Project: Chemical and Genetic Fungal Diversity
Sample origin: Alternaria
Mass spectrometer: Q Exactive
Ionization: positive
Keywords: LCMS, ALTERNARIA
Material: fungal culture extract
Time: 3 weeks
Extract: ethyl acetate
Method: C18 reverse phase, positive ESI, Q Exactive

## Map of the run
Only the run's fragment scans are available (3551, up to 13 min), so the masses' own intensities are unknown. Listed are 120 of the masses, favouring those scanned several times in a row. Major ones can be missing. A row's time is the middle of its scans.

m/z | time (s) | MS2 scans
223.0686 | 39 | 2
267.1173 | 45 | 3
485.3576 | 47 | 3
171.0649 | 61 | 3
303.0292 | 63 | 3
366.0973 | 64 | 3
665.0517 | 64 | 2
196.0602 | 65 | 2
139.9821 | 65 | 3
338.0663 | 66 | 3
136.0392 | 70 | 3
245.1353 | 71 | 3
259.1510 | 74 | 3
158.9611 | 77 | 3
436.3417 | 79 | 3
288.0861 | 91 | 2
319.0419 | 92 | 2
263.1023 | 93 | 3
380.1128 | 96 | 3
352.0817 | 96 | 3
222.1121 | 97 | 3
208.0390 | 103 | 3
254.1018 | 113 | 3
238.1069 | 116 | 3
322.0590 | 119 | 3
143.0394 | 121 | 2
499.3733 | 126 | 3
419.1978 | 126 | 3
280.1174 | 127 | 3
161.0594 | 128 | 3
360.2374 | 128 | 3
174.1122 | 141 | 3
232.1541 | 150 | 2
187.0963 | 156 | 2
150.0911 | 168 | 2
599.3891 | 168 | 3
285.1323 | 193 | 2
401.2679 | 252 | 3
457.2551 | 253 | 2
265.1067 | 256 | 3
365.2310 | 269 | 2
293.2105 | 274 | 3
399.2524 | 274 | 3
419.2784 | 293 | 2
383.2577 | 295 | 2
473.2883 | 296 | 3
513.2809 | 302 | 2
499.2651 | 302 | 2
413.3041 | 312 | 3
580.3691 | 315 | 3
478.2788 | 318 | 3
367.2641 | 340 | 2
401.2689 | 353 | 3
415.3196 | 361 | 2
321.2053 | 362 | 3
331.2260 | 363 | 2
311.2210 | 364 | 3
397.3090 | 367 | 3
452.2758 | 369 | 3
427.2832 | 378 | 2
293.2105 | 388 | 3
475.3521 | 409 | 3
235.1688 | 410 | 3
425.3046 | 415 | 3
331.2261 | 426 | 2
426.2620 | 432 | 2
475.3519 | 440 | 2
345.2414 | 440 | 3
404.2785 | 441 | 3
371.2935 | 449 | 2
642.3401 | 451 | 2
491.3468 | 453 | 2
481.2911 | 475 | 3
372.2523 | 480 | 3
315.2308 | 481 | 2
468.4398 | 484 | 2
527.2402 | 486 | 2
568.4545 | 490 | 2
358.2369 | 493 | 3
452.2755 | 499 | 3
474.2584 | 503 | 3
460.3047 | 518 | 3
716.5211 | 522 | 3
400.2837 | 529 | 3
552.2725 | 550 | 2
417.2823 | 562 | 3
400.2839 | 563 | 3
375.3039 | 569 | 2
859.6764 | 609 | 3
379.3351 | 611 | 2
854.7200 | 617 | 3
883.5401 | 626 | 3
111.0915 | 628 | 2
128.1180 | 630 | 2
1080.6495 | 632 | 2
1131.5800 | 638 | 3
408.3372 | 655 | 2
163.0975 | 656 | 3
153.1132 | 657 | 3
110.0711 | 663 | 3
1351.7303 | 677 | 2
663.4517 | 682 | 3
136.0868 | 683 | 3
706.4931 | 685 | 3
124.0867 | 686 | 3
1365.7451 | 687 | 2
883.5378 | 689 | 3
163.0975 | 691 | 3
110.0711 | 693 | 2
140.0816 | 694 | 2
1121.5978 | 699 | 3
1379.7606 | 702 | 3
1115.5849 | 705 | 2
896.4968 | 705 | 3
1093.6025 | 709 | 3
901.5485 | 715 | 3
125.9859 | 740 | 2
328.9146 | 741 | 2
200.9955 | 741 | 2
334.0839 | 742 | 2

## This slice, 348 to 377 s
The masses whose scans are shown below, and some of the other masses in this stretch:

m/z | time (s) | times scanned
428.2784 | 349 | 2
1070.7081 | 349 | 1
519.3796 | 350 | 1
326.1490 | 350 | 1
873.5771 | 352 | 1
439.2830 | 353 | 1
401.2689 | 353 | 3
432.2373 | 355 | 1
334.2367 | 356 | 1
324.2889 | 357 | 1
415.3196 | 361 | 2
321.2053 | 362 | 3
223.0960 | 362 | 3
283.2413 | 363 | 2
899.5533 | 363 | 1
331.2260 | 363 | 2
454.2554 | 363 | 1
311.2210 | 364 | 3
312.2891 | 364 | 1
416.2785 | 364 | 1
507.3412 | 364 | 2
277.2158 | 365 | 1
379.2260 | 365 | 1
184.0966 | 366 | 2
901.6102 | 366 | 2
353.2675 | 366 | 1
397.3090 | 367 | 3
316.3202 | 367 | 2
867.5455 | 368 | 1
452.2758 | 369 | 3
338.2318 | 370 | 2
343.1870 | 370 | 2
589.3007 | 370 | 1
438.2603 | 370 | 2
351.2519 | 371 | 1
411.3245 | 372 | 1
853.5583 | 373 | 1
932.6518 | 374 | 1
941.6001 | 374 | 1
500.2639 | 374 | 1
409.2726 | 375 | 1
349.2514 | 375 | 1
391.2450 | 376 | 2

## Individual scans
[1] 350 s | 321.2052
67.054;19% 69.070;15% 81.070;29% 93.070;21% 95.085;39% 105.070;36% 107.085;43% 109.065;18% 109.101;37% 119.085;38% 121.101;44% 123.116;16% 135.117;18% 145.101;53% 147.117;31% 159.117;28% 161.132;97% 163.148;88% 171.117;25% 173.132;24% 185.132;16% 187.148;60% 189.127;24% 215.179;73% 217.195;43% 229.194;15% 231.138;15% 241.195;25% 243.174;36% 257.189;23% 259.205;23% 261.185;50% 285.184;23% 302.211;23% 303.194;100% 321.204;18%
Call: Ion formula C19H29O4+; adduct and structure open. Estimated probability 1.00.
Peak assignments:
m/z 67.054 C5H7+
m/z 69.070 C5H9+
m/z 81.070 C6H9+
m/z 93.070 C7H9+
m/z 95.085 C7H11+
m/z 105.070 C8H9+
m/z 107.085 C8H11+
m/z 109.065 C7H9O+
m/z 109.101 C8H13+
m/z 119.085 C9H11+
m/z 121.101 C9H13+
m/z 123.116 C9H15+
m/z 135.117 C10H15+
m/z 145.101 C11H13+
m/z 147.117 C11H15+
m/z 159.117 C12H15+
m/z 161.132 C12H17+
m/z 163.148 C12H19+
m/z 171.117 C13H15+
m/z 173.132 C13H17+
m/z 185.132 C14H17+
m/z 187.148 C14H19+
m/z 189.127 C13H17O+
m/z 215.179 C16H23+
m/z 217.195 C16H25+
m/z 229.194 C17H25+ (C2H4O4 lost)
m/z 231.138 C15H19O2+ (C4H10O2 lost)
m/z 241.195 C18H25+ (CH4O4 lost)
m/z 243.174 C17H23O+ (C2H6O3 lost)
m/z 257.189 C18H25O+ (CH2O2 + H2O lost)
m/z 259.205 C18H27O+ (CH2O3 lost)
m/z 261.185 C17H25O2+ (C2H4O2 lost)
m/z 285.184 C19H25O2+ (2 H2O lost)
m/z 303.194 C19H27O3+ (H2O lost)
m/z 321.204 C19H29O4+ (precursor)

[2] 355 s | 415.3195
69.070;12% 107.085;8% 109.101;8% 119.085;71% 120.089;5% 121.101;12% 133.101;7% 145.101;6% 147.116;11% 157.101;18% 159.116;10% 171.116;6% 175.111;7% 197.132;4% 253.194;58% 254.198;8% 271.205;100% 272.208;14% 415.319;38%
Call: Putatively diosgenin (C27H42O3, [M+H]+): CC1CCC2(OC1)OC1CC3C4CC=C5CC(O)CCC5(C)C4CCC3(C)C1C2C. (Prenol lipids).
Peak assignments:
m/z 107.085 C8H11+
m/z 109.101 C8H13+
m/z 119.085 C9H11+
m/z 121.101 C9H13+
m/z 133.101 C10H13+
m/z 145.101 C11H13+
m/z 147.116 C11H15+
m/z 157.101 C12H13+
m/z 159.116 C12H15+
m/z 171.116 C13H15+
m/z 175.111 C12H15O+
m/z 197.132 C15H17+
m/z 253.194 C19H25+
m/z 271.205 C19H27O+
m/z 415.319 C27H43O3+ (precursor)

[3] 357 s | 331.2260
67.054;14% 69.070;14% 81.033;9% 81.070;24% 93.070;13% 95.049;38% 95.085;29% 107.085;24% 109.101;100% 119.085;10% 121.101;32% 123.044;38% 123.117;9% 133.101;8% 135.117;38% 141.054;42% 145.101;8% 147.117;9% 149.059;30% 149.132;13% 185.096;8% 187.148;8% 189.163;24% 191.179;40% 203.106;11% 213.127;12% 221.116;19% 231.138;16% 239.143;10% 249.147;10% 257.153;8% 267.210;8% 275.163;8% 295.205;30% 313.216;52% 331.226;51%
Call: C21H31O3+; most likely C21H30O3 as [M+H]+. No structure assigned. Estimated probability 0.89.
Peak assignments:
m/z 67.054 C5H7+
m/z 69.070 C5H9+
m/z 81.033 C5H5O+
m/z 81.070 C6H9+
m/z 93.070 C7H9+
m/z 95.049 C6H7O+
m/z 95.085 C7H11+
m/z 107.085 C8H11+
m/z 109.101 C8H13+
m/z 119.085 C9H11+
m/z 121.101 C9H13+
m/z 123.044 C7H7O2+
m/z 123.117 C9H15+
m/z 133.101 C10H13+
m/z 135.117 C10H15+
m/z 141.054 C7H9O3+
m/z 145.101 C11H13+
m/z 147.117 C11H15+
m/z 149.059 C9H9O2+
m/z 149.132 C11H17+
m/z 185.096 C13H13O+
m/z 187.148 C14H19+
m/z 189.163 C14H21+
m/z 191.179 C14H23+
m/z 203.106 C13H15O2+
m/z 213.127 C15H17O+
m/z 221.116 C13H17O3+
m/z 231.138 C15H19O2+
m/z 249.147 C15H21O3+ (C6H10 lost)
m/z 257.153 C17H21O2+ (C4H10O lost)
m/z 267.210 C20H27+ (CH2O2 + H2O lost)
m/z 275.163 C17H23O3+ (C4H8 lost)
m/z 295.205 C21H27O+ (2 H2O lost)
m/z 313.216 C21H29O2+ (H2O lost)
m/z 331.226 C21H31O3+ (precursor)

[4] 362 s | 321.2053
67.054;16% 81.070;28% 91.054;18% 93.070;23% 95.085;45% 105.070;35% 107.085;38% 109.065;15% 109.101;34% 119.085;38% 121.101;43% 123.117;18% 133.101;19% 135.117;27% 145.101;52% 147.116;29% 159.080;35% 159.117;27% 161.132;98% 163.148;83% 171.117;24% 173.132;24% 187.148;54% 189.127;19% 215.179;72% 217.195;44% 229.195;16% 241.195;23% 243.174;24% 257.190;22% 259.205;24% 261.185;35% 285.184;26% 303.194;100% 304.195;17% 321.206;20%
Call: Ion formula C19H29O4+; adduct and structure open. Estimated probability 1.00.
Peak assignments:
m/z 67.054 C5H7+
m/z 81.070 C6H9+
m/z 91.054 C7H7+
m/z 93.070 C7H9+
m/z 95.085 C7H11+
m/z 105.070 C8H9+
m/z 107.085 C8H11+
m/z 109.065 C7H9O+
m/z 109.101 C8H13+
m/z 119.085 C9H11+
m/z 121.101 C9H13+
m/z 123.117 C9H15+
m/z 133.101 C10H13+
m/z 135.117 C10H15+
m/z 145.101 C11H13+
m/z 147.116 C11H15+
m/z 159.080 C11H11O+
m/z 159.117 C12H15+
m/z 161.132 C12H17+
m/z 163.148 C12H19+
m/z 171.117 C13H15+
m/z 173.132 C13H17+
m/z 187.148 C14H19+
m/z 189.127 C13H17O+
m/z 215.179 C16H23+
m/z 217.195 C16H25+
m/z 229.195 C17H25+ (C2H4O4 lost)
m/z 241.195 C18H25+ (CH4O4 lost)
m/z 243.174 C17H23O+ (C2H6O3 lost)
m/z 257.190 C18H25O+ (CH2O2 + H2O lost)
m/z 259.205 C18H27O+ (CH2O3 lost)
m/z 261.185 C17H25O2+ (C2H4O2 lost)
m/z 285.184 C19H25O2+ (2 H2O lost)
m/z 303.194 C19H27O3+ (H2O lost)
m/z 321.206 C19H29O4+ (precursor)

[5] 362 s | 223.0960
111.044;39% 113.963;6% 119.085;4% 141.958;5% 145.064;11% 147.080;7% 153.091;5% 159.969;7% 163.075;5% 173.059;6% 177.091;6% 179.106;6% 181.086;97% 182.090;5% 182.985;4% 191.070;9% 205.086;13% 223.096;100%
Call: C12H15O4+; most likely C12H14O4 as [M+H]+. No structure assigned. Estimated probability 0.89.
Peak assignments:
m/z 111.044 C6H7O2+
m/z 119.085 C9H11+
m/z 145.064 C10H9O+ (C2H6O3 lost)
m/z 147.080 C10H11O+ (C2H4O3 lost)
m/z 153.091 C9H13O2+ (C3H2O2 lost)
m/z 163.075 C10H11O2+ (C2H4O2 lost)
m/z 173.059 C11H9O2+
m/z 177.091 C11H13O2+ (CH2O2 lost)
m/z 179.106 C11H15O2+ (CO2 lost)
m/z 181.086 C10H13O3+ (C2H2O lost)
m/z 191.070 C11H11O3+ (CH4O lost)
m/z 205.086 C12H13O3+ (H2O lost)
m/z 223.096 C12H15O4+ (precursor)

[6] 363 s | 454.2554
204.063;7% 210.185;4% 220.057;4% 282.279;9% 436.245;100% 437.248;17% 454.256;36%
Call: C25H37NNaO5+; most likely C25H37NO5 as [M+Na]+. No structure assigned. Estimated probability 0.94.
Peak assignments:
m/z 204.063 C9H11NNaO3+
m/z 210.185 C13H24NO+
m/z 220.057 C9H11NNaO4+
m/z 436.245 C25H35NNaO4+ (H2O lost)
m/z 454.256 C25H37NNaO5+ (precursor)

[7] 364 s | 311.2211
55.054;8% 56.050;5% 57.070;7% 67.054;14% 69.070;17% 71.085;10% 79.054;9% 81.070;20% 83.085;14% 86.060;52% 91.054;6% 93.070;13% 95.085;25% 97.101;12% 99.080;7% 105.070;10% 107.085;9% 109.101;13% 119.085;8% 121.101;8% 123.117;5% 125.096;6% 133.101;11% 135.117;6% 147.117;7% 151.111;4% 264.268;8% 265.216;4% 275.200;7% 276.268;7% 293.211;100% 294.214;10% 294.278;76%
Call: Ion formula C18H31O4+; adduct and structure open. Estimated probability 0.99.
Peak assignments:
m/z 55.054 C4H7+
m/z 57.070 C4H9+
m/z 67.054 C5H7+
m/z 69.070 C5H9+
m/z 71.085 C5H11+
m/z 79.054 C6H7+
m/z 81.070 C6H9+
m/z 83.085 C6H11+
m/z 91.054 C7H7+
m/z 93.070 C7H9+
m/z 95.085 C7H11+
m/z 97.101 C7H13+
m/z 99.080 C6H11O+
m/z 105.070 C8H9+
m/z 107.085 C8H11+
m/z 109.101 C8H13+
m/z 119.085 C9H11+
m/z 121.101 C9H13+
m/z 123.117 C9H15+
m/z 125.096 C8H13O+
m/z 133.101 C10H13+
m/z 135.117 C10H15+
m/z 147.117 C11H15+
m/z 151.111 C10H15O+
m/z 265.216 C17H29O2+ (CH2O2 lost)
m/z 275.200 C18H27O2+ (2 H2O lost)
m/z 293.211 C18H29O3+ (H2O lost)

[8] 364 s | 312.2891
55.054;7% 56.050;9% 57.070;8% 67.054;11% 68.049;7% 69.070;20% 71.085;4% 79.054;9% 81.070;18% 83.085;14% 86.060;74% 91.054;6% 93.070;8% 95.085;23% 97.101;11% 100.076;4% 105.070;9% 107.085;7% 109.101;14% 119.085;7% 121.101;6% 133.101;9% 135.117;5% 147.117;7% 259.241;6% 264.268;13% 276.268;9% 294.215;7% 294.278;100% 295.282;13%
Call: A weak lead: SPB 19:2;O2, C19H37NO2, [M+H]+. Estimated probability 0.88.
Peak assignments:
m/z 55.054 C4H7+
m/z 56.050 C3H6N+
m/z 57.070 C4H9+
m/z 67.054 C5H7+
m/z 68.049 C4H6N+
m/z 69.070 C5H9+
m/z 71.085 C5H11+
m/z 79.054 C6H7+
m/z 81.070 C6H9+
m/z 83.085 C6H11+
m/z 86.060 C4H8NO+
m/z 91.054 C7H7+
m/z 93.070 C7H9+
m/z 95.085 C7H11+
m/z 97.101 C7H13+
m/z 100.076 C5H10NO+
m/z 105.070 C8H9+
m/z 107.085 C8H11+
m/z 109.101 C8H13+
m/z 119.085 C9H11+
m/z 121.101 C9H13+
m/z 133.101 C10H13+
m/z 135.117 C10H15+
m/z 147.117 C11H15+
m/z 259.241 C19H31+ (2 H2O + NH3 lost)
m/z 264.268 C18H34N+ (CH4O2 lost)
m/z 276.268 C19H34N+ (2 H2O lost)
m/z 294.278 C19H36NO+ (H2O lost)

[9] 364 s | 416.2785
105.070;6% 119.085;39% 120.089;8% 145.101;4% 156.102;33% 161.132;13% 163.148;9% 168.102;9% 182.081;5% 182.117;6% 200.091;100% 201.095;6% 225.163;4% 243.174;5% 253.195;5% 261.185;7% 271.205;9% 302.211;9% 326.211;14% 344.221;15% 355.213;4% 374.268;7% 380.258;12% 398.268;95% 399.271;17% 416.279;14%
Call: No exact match. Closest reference: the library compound, CCC(C)c1c(O)c(C(=O)C2C3C(C)CC(C)CC3C=CC2C2(C)OC2C)c(O)n1C ([M+H]+ 430.2952), shifted by -14.0157 (-CH2). Ion C25H38NO4+, neutral C25H37NO4. Reads as one CH2 fewer (demethylated form or lower homolog). The link is tentative.
Peak assignments:
m/z 105.070 C8H9+
m/z 119.085 C9H11+
m/z 145.101 C11H13+
m/z 156.102 C8H14NO2+
m/z 161.132 C12H17+
m/z 163.148 C12H19+
m/z 168.102 C9H14NO2+
m/z 182.081 C9H12NO3+
m/z 182.117 C10H16NO2+
m/z 200.091 C9H14NO4+
m/z 225.163 C17H21+
m/z 243.174 C17H23O+
m/z 261.185 C17H25O2+
m/z 302.211 C19H28NO2+
m/z 326.211 C21H28NO2+ (C4H10O2 lost)
m/z 344.221 C21H30NO3+ (C4H8O lost)
m/z 374.268 C23H36NO3+ (C2H2O lost)
m/z 380.258 C25H34NO2+ (2 H2O lost)
m/z 398.268 C25H36NO3+ (H2O lost)
m/z 416.279 C25H38NO4+ (precursor)

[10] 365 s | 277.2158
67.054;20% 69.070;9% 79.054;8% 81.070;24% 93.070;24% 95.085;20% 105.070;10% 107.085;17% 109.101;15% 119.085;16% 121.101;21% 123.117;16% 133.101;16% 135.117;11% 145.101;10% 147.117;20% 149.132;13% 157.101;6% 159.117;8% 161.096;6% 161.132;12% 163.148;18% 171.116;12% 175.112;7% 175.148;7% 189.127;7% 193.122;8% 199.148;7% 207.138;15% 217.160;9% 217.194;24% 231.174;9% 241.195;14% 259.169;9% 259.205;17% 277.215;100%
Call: Ion formula C18H29O2+; adduct and structure open. Estimated probability 1.00. Class: Fatty Acyls. May be an in-source fragment.
Peak assignments:
m/z 67.054 C5H7+
m/z 69.070 C5H9+
m/z 79.054 C6H7+
m/z 81.070 C6H9+
m/z 93.070 C7H9+
m/z 95.085 C7H11+
m/z 105.070 C8H9+
m/z 107.085 C8H11+
m/z 109.101 C8H13+
m/z 119.085 C9H11+
m/z 121.101 C9H13+
m/z 123.117 C9H15+
m/z 133.101 C10H13+
m/z 135.117 C10H15+
m/z 145.101 C11H13+
m/z 147.117 C11H15+
m/z 149.132 C11H17+
m/z 159.117 C12H15+
m/z 161.096 C11H13O+
m/z 161.132 C12H17+
m/z 163.148 C12H19+
m/z 175.112 C12H15O+
m/z 175.148 C13H19+
m/z 189.127 C13H17O+ (C5H12O lost)
m/z 193.122 C12H17O2+ (C6H12 lost)
m/z 199.148 C15H19+
m/z 207.138 C13H19O2+ (C5H10 lost)
m/z 217.194 C16H25+ (C2H4O2 lost)
m/z 231.174 C16H23O+ (C2H6O lost)
m/z 241.195 C18H25+ (2 H2O lost)
m/z 259.205 C18H27O+ (H2O lost)
m/z 277.215 C18H29O2+ (precursor)

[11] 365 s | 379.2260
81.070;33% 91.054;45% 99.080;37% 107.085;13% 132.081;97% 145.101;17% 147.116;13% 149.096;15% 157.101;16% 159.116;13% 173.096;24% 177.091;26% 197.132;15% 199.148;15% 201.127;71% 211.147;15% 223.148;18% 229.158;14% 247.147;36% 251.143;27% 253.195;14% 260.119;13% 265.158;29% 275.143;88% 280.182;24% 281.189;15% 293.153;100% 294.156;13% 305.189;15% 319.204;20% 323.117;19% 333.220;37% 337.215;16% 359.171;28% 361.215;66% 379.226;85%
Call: Ion formula probably C25H31O3+. Estimated probability 0.86.
Peak assignments:
m/z 81.070 C6H9+
m/z 91.054 C7H7+
m/z 99.080 C6H11O+
m/z 107.085 C8H11+
m/z 145.101 C11H13+
m/z 147.116 C11H15+
m/z 149.096 C10H13O+
m/z 157.101 C12H13+
m/z 159.116 C12H15+
m/z 173.096 C12H13O+
m/z 177.091 C11H13O2+
m/z 197.132 C15H17+
m/z 199.148 C15H19+
m/z 201.127 C14H17O+
m/z 211.147 C16H19+
m/z 223.148 C17H19+
m/z 229.158 C16H21O+
m/z 247.147 C19H19+
m/z 251.143 C18H19O+
m/z 253.195 C19H25+
m/z 260.119 C19H16O+•
m/z 265.158 C19H21O+
m/z 275.143 C20H19O+
m/z 280.182 C20H24O+•
m/z 281.189 C20H25O+ (C5H6O2 lost)
m/z 293.153 C20H21O2+ (C5H10O lost)
m/z 305.189 C22H25O+ (C3H6O2 lost)
m/z 319.204 C23H27O+ (C2H4O2 lost)
m/z 333.220 C24H29O+ (CH2O2 lost)
m/z 337.215 C23H29O2+ (C2H2O lost)
m/z 361.215 C25H29O2+ (H2O lost)
m/z 379.226 C25H31O3+ (precursor)

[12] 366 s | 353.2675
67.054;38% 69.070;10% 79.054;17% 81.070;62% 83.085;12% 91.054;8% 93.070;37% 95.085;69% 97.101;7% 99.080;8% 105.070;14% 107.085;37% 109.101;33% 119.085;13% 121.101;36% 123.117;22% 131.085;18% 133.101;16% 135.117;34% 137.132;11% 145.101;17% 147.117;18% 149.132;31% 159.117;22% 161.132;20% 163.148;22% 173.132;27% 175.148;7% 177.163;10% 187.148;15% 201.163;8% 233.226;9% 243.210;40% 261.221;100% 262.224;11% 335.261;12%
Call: Lipid MG 18:3 (C21H36O4, [M+H]+); chains and positions are not fixed. Estimated probability 0.93.
Peak assignments:
m/z 67.054 C5H7+
m/z 69.070 C5H9+
m/z 79.054 C6H7+
m/z 81.070 C6H9+
m/z 83.085 C6H11+
m/z 91.054 C7H7+
m/z 93.070 C7H9+
m/z 95.085 C7H11+
m/z 97.101 C7H13+
m/z 99.080 C6H11O+
m/z 105.070 C8H9+
m/z 107.085 C8H11+
m/z 109.101 C8H13+
m/z 119.085 C9H11+
m/z 121.101 C9H13+
m/z 123.117 C9H15+
m/z 131.085 C10H11+
m/z 133.101 C10H13+
m/z 135.117 C10H15+
m/z 137.132 C10H17+
m/z 145.101 C11H13+
m/z 147.117 C11H15+
m/z 149.132 C11H17+
m/z 159.117 C12H15+
m/z 161.132 C12H17+
m/z 163.148 C12H19+
m/z 173.132 C13H17+
m/z 175.148 C13H19+
m/z 177.163 C13H21+
m/z 187.148 C14H19+
m/z 233.226 C17H29+
m/z 243.210 C18H27+
m/z 261.221 C18H29O+ (C3H8O3 lost)

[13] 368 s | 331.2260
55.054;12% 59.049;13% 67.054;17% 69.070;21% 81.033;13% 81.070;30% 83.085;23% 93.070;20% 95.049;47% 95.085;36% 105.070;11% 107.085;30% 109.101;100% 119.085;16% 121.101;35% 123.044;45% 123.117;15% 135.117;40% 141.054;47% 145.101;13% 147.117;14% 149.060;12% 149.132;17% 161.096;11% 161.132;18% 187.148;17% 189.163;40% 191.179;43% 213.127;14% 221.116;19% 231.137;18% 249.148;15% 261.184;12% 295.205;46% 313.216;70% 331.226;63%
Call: C21H31O3+; most likely C21H30O3 as [M+H]+. No structure assigned. Estimated probability 0.88. Class: Prenol lipids.
Peak assignments:
m/z 55.054 C4H7+
m/z 59.049 C3H7O+
m/z 67.054 C5H7+
m/z 69.070 C5H9+
m/z 81.033 C5H5O+
m/z 81.070 C6H9+
m/z 83.085 C6H11+
m/z 93.070 C7H9+
m/z 95.049 C6H7O+
m/z 95.085 C7H11+
m/z 105.070 C8H9+
m/z 107.085 C8H11+
m/z 109.101 C8H13+
m/z 119.085 C9H11+
m/z 121.101 C9H13+
m/z 123.044 C7H7O2+
m/z 123.117 C9H15+
m/z 135.117 C10H15+
m/z 141.054 C7H9O3+
m/z 145.101 C11H13+
m/z 147.117 C11H15+
m/z 149.060 C9H9O2+
m/z 149.132 C11H17+
m/z 161.096 C11H13O+
m/z 161.132 C12H17+
m/z 187.148 C14H19+
m/z 189.163 C14H21+
m/z 191.179 C14H23+
m/z 213.127 C15H17O+
m/z 221.116 C13H17O3+
m/z 231.137 C15H19O2+
m/z 249.148 C15H21O3+ (C6H10 lost)
m/z 261.184 C17H25O2+ (C4H6O lost)
m/z 295.205 C21H27O+ (2 H2O lost)
m/z 313.216 C21H29O2+ (H2O lost)
m/z 331.226 C21H31O3+ (precursor)

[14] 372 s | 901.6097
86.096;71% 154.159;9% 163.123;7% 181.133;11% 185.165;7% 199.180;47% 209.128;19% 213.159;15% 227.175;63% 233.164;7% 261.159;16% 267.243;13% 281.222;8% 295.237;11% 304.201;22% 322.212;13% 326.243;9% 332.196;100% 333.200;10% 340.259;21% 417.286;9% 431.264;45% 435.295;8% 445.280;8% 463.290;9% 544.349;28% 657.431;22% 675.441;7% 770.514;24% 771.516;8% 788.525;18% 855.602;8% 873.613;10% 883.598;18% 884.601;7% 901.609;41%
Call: Neutral losses: H2O to 883.598, CO to 873.613. Small ions: 163.123 C10H15N2+, 154.159 C10H20N+, 86.096 C5H12N+. Commonly read as 86.096 (leucine or isoleucine immonium), though other structures fit.

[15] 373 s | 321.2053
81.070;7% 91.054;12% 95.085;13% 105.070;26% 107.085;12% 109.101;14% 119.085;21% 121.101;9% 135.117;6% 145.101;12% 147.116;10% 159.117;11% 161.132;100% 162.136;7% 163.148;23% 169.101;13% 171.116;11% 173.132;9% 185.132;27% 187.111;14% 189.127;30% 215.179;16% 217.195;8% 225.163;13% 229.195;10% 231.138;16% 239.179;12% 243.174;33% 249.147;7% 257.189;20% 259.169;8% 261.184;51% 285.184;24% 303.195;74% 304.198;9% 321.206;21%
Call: Ion formula C19H29O4+; adduct and structure open. Estimated probability 1.00.
Peak assignments:
m/z 81.070 C6H9+
m/z 91.054 C7H7+
m/z 95.085 C7H11+
m/z 105.070 C8H9+
m/z 107.085 C8H11+
m/z 109.101 C8H13+
m/z 119.085 C9H11+
m/z 121.101 C9H13+
m/z 135.117 C10H15+
m/z 145.101 C11H13+
m/z 147.116 C11H15+
m/z 159.117 C12H15+
m/z 161.132 C12H17+
m/z 163.148 C12H19+
m/z 169.101 C13H13+
m/z 171.116 C13H15+
m/z 173.132 C13H17+
m/z 185.132 C14H17+
m/z 187.111 C13H15O+
m/z 189.127 C13H17O+
m/z 215.179 C16H23+
m/z 217.195 C16H25+
m/z 225.163 C17H21+
m/z 229.195 C17H25+ (C2H4O4 lost)
m/z 231.138 C15H19O2+ (C4H10O2 lost)
m/z 239.179 C18H23+
m/z 243.174 C17H23O+ (C2H6O3 lost)
m/z 249.147 C15H21O3+ (C4H8O lost)
m/z 257.189 C18H25O+ (CH2O2 + H2O lost)
m/z 259.169 C17H23O2+ (C2H6O2 lost)
m/z 261.184 C17H25O2+ (C2H4O2 lost)
m/z 285.184 C19H25O2+ (2 H2O lost)
m/z 303.195 C19H27O3+ (H2O lost)
m/z 321.206 C19H29O4+ (precursor)

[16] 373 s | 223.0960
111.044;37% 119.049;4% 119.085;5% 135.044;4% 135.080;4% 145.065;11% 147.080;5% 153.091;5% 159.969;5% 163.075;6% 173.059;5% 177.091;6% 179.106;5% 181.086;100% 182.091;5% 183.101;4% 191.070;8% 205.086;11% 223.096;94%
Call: Ion formula C12H15O4+; adduct and structure open. Estimated probability 1.00.
Peak assignments:
m/z 111.044 C6H7O2+
m/z 119.049 C8H7O+
m/z 119.085 C9H11+
m/z 135.044 C8H7O2+ (C4H8O2 lost)
m/z 135.080 C9H11O+ (C3H4O3 lost)
m/z 145.065 C10H9O+ (C2H6O3 lost)
m/z 147.080 C10H11O+ (C2H4O3 lost)
m/z 153.091 C9H13O2+ (C3H2O2 lost)
m/z 163.075 C10H11O2+ (C2H4O2 lost)
m/z 173.059 C11H9O2+
m/z 177.091 C11H13O2+ (CH2O2 lost)
m/z 179.106 C11H15O2+ (CO2 lost)
m/z 181.086 C10H13O3+ (C2H2O lost)
m/z 191.070 C11H11O3+ (CH4O lost)
m/z 205.086 C12H13O3+ (H2O lost)
m/z 223.096 C12H15O4+ (precursor)

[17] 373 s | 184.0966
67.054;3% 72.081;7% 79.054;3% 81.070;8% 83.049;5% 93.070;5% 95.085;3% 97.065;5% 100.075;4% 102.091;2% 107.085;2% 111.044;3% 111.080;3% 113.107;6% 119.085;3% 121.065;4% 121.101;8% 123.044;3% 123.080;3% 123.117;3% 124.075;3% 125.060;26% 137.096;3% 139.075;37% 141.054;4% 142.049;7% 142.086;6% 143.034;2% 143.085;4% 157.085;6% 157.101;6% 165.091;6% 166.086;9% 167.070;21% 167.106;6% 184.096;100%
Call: C9H14NO3+; most likely C9H13NO3 as [M+H]+. No structure assigned. Estimated probability 0.91.
Structure candidates for C9H13NO3 [M+H]+, most likely first:
3-Aipta, CC(=O)C1=C(O)C(C(C)C)NC1=O (0.20)
not listed (0.80)
Peak assignments:
m/z 67.054 C5H7+
m/z 72.081 C4H10N+
m/z 79.054 C6H7+
m/z 81.070 C6H9+
m/z 83.049 C5H7O+
m/z 93.070 C7H9+ (C2H5NO3 lost)
m/z 95.085 C7H11+ (C2H3NO3 lost)
m/z 97.065 C6H9O+ (C3H5NO2 lost)
m/z 100.075 C5H10NO+ (C4H4O2 lost)
m/z 102.091 C5H12NO+ (C4H2O2 lost)
m/z 107.085 C8H11+ (CH3NO3 lost)
m/z 111.044 C6H7O2+ (C3H7NO lost)
m/z 111.080 C7H11O+ (C2H3NO2 lost)
m/z 121.065 C8H9O+ (CH5NO2 lost)
m/z 123.044 C7H7O2+ (C2H7NO lost)
m/z 123.080 C8H11O+ (CH3NO2 lost)
m/z 124.075 C7H10NO+ (C2H4O2 lost)
m/z 125.060 C7H9O2+ (C2H5NO lost)
m/z 139.075 C8H11O2+ (CH3NO lost)
m/z 141.054 C7H9O3+ (C2H5N lost)
m/z 142.049 C6H8NO3+ (C3H6 lost)
m/z 142.086 C7H12NO2+ (C2H2O lost)
m/z 157.085 C8H13O3+ (HCN lost)
m/z 166.086 C9H12NO2+ (H2O lost)
m/z 167.070 C9H11O3+ (NH3 lost)
m/z 184.096 C9H14NO3+ (precursor)

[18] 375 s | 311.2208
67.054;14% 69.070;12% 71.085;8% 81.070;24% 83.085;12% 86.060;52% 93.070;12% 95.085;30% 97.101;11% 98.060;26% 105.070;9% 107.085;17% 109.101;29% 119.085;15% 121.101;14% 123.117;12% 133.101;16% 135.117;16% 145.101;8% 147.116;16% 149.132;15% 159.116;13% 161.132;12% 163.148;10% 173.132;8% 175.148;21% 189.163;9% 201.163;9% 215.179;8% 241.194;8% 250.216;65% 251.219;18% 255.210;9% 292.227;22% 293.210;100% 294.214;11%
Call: Ion formula C18H31O4+; adduct and structure open. Estimated probability 0.99.
Peak assignments:
m/z 67.054 C5H7+
m/z 69.070 C5H9+
m/z 71.085 C5H11+
m/z 81.070 C6H9+
m/z 83.085 C6H11+
m/z 93.070 C7H9+
m/z 95.085 C7H11+
m/z 97.101 C7H13+
m/z 105.070 C8H9+
m/z 107.085 C8H11+
m/z 109.101 C8H13+
m/z 119.085 C9H11+
m/z 121.101 C9H13+
m/z 123.117 C9H15+
m/z 133.101 C10H13+
m/z 135.117 C10H15+
m/z 145.101 C11H13+
m/z 147.116 C11H15+
m/z 149.132 C11H17+
m/z 159.116 C12H15+
m/z 161.132 C12H17+
m/z 163.148 C12H19+
m/z 175.148 C13H19+
m/z 189.163 C14H21+
m/z 201.163 C15H21+
m/z 215.179 C16H23+
m/z 293.210 C18H29O3+ (H2O lost)

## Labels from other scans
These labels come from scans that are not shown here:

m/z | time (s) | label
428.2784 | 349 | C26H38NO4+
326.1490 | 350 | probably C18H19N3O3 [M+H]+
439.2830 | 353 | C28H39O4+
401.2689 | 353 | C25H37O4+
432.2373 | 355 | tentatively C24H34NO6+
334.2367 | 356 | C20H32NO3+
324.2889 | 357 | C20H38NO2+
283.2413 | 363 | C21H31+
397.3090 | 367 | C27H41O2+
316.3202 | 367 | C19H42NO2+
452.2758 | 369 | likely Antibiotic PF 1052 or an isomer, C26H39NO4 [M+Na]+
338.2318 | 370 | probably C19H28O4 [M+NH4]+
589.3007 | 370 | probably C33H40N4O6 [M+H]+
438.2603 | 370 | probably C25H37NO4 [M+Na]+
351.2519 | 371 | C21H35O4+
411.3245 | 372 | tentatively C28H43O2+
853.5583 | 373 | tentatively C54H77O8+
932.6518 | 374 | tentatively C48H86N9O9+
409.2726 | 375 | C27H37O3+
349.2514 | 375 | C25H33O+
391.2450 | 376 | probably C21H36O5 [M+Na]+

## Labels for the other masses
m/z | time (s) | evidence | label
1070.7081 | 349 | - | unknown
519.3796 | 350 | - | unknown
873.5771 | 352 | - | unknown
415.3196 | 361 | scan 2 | putatively diosgenin, C27H42O3 [M+H]+
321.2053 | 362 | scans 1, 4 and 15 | C19H29O4+
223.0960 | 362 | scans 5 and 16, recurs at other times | probably C12H14O4 [M+H]+ (perhaps background, or a peak's tail)
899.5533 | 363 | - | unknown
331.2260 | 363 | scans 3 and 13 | probably C21H30O3 [M+H]+
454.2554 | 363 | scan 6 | probably C25H37NO5 [M+Na]+
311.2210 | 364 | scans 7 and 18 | C18H31O4+
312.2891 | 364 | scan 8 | tentatively SPB 19:2;O2, C19H37NO2 [M+H]+
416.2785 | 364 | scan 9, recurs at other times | probably C25H37NO4 [M+H]+ (perhaps background, or a peak's tail)
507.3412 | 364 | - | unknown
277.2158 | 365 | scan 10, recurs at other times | C18H29O2+ (perhaps background, or a peak's tail)
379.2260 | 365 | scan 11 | tentatively C25H31O3+
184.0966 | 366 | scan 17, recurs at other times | probably C9H13NO3 [M+H]+ (perhaps background, or a peak's tail)
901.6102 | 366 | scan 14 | unknown
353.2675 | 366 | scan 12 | MG 18:3, C21H36O4 [M+H]+
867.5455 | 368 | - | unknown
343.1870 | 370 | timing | probably [M+Na]+ of the molecule that gives 338.2318 (C19H28O4)
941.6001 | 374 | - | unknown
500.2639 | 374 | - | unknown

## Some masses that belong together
- At 370 s, 2 masses probably come from one molecule, C19H28O4: 338.2318 [M+NH4]+ and 343.1870 [M+Na]+.